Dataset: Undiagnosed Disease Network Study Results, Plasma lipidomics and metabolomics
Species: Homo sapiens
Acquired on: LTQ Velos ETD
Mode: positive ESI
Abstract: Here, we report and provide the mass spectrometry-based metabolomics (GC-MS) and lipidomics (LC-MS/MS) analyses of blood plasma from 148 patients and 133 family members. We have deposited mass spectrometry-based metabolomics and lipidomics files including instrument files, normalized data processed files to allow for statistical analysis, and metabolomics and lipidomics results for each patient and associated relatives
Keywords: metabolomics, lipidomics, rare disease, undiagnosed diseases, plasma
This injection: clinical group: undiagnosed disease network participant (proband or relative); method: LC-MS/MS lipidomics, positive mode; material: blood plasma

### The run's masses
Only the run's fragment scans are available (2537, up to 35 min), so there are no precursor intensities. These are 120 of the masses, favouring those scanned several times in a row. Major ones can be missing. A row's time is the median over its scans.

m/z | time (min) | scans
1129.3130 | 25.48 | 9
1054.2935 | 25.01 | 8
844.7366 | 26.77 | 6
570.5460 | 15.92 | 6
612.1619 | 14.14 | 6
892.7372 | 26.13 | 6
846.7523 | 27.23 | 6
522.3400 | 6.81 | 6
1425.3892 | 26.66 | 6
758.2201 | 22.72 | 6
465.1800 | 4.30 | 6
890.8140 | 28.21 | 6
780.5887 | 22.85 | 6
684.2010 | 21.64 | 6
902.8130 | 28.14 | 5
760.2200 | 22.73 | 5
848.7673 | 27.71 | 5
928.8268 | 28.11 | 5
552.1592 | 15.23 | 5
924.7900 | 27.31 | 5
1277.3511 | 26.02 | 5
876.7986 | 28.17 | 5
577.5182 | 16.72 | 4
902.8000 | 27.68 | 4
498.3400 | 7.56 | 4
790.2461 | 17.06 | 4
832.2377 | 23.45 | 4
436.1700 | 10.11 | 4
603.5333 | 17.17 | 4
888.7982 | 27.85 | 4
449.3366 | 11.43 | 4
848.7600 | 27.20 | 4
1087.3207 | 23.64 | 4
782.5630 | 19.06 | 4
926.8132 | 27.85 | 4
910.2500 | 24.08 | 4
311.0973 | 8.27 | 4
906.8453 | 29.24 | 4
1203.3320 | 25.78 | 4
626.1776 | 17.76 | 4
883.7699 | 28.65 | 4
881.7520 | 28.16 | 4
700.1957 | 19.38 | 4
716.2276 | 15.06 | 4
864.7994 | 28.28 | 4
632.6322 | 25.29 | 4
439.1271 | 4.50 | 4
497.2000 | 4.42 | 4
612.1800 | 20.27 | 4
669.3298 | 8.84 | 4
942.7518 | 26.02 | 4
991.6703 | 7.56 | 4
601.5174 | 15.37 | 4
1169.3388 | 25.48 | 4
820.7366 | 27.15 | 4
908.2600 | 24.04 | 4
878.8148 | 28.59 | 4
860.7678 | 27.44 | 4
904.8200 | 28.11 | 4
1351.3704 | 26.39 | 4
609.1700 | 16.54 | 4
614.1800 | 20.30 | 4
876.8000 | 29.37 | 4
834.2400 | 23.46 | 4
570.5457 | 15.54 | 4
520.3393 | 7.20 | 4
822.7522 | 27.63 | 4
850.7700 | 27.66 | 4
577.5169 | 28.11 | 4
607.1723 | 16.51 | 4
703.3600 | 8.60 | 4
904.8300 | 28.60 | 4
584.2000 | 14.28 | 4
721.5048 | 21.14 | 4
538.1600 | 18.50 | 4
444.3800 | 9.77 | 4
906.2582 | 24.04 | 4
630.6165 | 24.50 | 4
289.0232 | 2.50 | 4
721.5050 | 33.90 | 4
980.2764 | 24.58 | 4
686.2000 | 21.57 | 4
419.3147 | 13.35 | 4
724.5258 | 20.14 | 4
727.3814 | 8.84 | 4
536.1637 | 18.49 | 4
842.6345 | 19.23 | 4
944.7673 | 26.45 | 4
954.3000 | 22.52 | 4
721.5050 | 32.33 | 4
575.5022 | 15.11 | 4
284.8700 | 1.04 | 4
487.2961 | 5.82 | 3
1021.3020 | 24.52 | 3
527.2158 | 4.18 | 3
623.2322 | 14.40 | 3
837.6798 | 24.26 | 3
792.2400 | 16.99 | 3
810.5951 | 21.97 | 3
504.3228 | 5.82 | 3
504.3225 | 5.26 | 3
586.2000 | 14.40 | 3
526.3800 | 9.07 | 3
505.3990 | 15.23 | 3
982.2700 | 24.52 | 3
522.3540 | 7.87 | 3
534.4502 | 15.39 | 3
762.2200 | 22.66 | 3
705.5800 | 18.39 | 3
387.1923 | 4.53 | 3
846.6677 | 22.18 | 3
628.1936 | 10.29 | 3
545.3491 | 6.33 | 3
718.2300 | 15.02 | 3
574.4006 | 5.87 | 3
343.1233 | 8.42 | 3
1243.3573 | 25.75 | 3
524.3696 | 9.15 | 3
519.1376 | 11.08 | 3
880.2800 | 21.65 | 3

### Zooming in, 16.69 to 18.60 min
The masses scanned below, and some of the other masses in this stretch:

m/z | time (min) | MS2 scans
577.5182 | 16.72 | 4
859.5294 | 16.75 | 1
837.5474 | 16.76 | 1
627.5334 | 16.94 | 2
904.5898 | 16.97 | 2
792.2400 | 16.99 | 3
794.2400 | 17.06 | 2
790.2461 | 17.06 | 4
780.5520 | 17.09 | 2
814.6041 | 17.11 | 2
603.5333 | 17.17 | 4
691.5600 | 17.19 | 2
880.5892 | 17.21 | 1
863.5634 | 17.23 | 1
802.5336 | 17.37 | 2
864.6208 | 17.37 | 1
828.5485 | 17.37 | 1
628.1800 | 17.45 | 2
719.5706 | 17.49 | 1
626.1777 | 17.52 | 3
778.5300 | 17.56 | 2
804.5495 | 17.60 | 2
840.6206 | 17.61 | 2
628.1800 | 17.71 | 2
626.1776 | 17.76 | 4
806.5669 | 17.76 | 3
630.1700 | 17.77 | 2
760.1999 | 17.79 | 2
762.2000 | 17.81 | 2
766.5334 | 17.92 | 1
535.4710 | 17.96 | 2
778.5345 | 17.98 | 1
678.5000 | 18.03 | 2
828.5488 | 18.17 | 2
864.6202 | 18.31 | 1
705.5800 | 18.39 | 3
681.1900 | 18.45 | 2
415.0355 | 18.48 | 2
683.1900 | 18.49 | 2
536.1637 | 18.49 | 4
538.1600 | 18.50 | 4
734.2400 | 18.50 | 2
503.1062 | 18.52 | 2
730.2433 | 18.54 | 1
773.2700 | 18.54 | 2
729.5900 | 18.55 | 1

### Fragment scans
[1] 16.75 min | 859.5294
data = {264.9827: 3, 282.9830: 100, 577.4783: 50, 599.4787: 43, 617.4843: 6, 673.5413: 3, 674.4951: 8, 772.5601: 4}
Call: Tentative composition C45H80O13P+. A better scan would help confirm this.

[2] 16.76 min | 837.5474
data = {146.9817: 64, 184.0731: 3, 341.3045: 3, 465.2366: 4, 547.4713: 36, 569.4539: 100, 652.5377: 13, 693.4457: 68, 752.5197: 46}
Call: Tentatively the lipid PI 34:1 (C43H81O13P, [M+H]+). This ion alone may not settle the call.
Peak assignments:
547.4713 = C35H63O4+
569.4539 = C30H66O7P+

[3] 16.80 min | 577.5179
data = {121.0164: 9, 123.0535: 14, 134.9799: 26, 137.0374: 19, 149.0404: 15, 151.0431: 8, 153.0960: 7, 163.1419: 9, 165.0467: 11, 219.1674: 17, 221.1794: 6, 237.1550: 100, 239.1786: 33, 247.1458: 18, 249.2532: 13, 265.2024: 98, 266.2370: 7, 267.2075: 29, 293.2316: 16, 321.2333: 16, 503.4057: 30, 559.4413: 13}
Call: Ion formula C37H69O4+; adduct and structure open. A better scan would help confirm this. Much of the strong signal is not assigned to this ion.

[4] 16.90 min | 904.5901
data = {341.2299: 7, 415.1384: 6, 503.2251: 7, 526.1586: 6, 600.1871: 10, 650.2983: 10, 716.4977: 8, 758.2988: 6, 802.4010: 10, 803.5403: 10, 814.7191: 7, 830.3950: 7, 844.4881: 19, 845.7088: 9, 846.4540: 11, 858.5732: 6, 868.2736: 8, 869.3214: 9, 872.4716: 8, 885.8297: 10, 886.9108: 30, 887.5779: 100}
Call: Tentative composition C47H87NO13P+. A better scan would help confirm this. Much of the strong signal is not assigned to this ion.

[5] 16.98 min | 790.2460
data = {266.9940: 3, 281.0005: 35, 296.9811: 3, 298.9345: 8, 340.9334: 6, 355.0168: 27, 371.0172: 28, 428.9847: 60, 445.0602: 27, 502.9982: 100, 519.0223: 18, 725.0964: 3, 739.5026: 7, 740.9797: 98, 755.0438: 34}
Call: Reads as siloxane background ion. A better scan would help confirm this.

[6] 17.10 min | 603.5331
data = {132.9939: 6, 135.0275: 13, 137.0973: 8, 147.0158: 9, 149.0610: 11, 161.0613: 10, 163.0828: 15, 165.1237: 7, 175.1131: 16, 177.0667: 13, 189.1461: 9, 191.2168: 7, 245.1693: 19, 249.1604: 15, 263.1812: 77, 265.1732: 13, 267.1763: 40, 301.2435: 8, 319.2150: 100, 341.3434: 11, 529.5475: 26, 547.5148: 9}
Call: Ion formula C39H71O4+; adduct and structure open. A better scan would help confirm this.

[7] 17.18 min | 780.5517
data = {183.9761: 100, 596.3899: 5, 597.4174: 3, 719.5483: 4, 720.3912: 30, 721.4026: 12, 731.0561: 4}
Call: Tentative composition C44H79NO8P+. A better scan would help confirm this.

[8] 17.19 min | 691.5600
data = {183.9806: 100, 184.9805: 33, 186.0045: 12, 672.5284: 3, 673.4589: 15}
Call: Reads as inorganic or metal-containing ion. A better scan would help confirm this.

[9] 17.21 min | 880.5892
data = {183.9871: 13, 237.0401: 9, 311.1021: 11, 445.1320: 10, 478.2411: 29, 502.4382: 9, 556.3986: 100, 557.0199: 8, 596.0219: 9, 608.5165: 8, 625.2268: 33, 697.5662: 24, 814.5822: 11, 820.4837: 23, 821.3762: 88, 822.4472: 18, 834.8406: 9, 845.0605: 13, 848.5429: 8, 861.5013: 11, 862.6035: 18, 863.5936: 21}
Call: Tentative composition C45H87NO13P+. A better scan would help confirm this.

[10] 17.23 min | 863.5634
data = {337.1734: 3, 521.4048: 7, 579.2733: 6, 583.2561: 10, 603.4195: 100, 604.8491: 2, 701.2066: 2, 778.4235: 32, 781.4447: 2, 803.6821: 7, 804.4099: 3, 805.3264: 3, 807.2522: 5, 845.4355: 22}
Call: Tentative composition C45H84O13P+. A better scan would help confirm this.

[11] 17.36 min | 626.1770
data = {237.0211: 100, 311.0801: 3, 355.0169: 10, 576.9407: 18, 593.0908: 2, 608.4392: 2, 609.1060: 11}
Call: Reads as siloxane background ion. A better scan would help confirm this.

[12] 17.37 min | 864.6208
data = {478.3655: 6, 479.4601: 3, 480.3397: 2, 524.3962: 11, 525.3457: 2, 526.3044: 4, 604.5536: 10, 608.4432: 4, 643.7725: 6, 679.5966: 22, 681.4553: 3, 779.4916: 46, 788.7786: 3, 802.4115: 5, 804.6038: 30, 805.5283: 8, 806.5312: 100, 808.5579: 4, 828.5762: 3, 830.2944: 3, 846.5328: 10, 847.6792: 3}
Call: Tentative composition C46H90NO11S+. A better scan would help confirm this. Much of the strong signal is not assigned to this ion.

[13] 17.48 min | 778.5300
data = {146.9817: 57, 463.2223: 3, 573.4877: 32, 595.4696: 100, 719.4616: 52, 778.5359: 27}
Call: Tentative composition C42H78NNaO8P+.
Peak assignments:
146.9817 = C2H5NaO4P+
573.4877 = C37H65O4+
719.4616 = C39H69NaO8P+ loss of C3H9N
778.5359 = precursor

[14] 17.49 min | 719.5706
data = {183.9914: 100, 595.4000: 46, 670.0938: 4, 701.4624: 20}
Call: Tentatively the lipid SM 34:1;O3 (C39H79N2O7P, [M+H]+). A better scan would help confirm this.
Peak assignments:
183.9914 = C7H5O4P+•

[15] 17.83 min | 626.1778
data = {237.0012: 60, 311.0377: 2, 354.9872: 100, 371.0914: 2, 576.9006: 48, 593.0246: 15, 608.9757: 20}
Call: Reads as siloxane background ion. A better scan would help confirm this.

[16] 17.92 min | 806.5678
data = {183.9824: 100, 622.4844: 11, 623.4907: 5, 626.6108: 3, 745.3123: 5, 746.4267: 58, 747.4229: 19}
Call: Tentative composition C46H81NO8P+. A better scan would help confirm this. Much of the strong signal is not assigned to this ion.

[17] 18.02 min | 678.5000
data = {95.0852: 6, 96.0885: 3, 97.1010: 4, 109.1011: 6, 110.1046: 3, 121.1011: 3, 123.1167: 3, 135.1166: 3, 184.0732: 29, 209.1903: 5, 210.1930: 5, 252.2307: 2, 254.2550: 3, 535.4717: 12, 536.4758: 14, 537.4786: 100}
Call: Tentative composition C44H69ClNO2+. A better scan would help confirm this.

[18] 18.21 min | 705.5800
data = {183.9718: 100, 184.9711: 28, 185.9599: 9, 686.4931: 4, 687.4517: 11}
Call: Tentative composition C40H82O7P+. A better scan would help confirm this. Much of the strong signal is not assigned to this ion.

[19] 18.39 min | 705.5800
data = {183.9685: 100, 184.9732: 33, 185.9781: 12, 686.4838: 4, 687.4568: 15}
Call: Tentative composition C40H82O7P+. A better scan would help confirm this. Much of the strong signal is not assigned to this ion.

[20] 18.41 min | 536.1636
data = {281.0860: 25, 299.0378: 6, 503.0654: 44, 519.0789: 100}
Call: Reads as siloxane background ion. A better scan would help confirm this.

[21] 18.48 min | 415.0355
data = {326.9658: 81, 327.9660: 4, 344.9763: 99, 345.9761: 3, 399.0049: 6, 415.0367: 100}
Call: Reads as inorganic or metal-containing ion.

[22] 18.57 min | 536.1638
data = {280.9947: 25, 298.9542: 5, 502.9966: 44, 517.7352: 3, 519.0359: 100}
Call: Reads as siloxane background ion. A better scan would help confirm this.

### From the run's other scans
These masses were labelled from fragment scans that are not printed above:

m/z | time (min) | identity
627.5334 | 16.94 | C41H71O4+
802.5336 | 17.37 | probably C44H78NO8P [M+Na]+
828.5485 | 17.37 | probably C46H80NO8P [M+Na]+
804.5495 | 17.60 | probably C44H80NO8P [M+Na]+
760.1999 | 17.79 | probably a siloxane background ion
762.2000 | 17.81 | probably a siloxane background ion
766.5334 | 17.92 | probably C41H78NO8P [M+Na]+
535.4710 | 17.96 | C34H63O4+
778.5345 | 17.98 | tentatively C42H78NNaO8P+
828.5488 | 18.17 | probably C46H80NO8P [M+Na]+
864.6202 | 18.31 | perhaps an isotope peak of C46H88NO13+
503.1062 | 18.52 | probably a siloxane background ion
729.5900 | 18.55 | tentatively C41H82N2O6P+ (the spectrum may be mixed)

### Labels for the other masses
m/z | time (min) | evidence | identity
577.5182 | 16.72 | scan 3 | probably C37H69O4+ (the spectrum may be mixed)
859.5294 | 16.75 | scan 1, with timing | tentatively C45H80O13P+, though it may just be [M+Na]+ of the molecule that gives 837.5474 (tentatively PI 34:1)
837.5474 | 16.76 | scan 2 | tentatively PI 34:1, C43H81O13P [M+H]+
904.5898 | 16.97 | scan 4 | tentatively C47H87NO13P+ (the spectrum may be mixed)
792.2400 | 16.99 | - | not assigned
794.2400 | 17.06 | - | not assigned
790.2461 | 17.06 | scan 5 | probably a siloxane background ion
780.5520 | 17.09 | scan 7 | tentatively C44H79NO8P+
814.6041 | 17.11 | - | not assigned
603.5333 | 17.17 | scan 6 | probably C39H71O4+
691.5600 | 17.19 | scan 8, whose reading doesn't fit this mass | not assigned
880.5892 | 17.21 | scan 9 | tentatively C45H87NO13P+
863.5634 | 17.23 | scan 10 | tentatively C45H84O13P+
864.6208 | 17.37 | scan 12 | tentatively C46H90NO11S+ (the spectrum may be mixed)
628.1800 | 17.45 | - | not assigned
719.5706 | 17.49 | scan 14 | tentatively SM 34:1;O3, C39H79N2O7P [M+H]+
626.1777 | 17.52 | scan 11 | probably a siloxane background ion
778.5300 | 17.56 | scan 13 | tentatively C42H78NNaO8P+
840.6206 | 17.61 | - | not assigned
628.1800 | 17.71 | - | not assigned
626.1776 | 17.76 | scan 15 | probably a siloxane background ion
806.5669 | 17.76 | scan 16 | tentatively C46H81NO8P+ (the spectrum may be mixed)
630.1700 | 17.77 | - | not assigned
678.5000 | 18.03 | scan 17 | tentatively C44H69ClNO2+
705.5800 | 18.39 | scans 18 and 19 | tentatively C40H82O7P+ (the spectrum may be mixed)
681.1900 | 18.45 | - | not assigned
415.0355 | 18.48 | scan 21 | probably an inorganic or metal-containing ion
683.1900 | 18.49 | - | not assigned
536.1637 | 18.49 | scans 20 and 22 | probably a siloxane background ion
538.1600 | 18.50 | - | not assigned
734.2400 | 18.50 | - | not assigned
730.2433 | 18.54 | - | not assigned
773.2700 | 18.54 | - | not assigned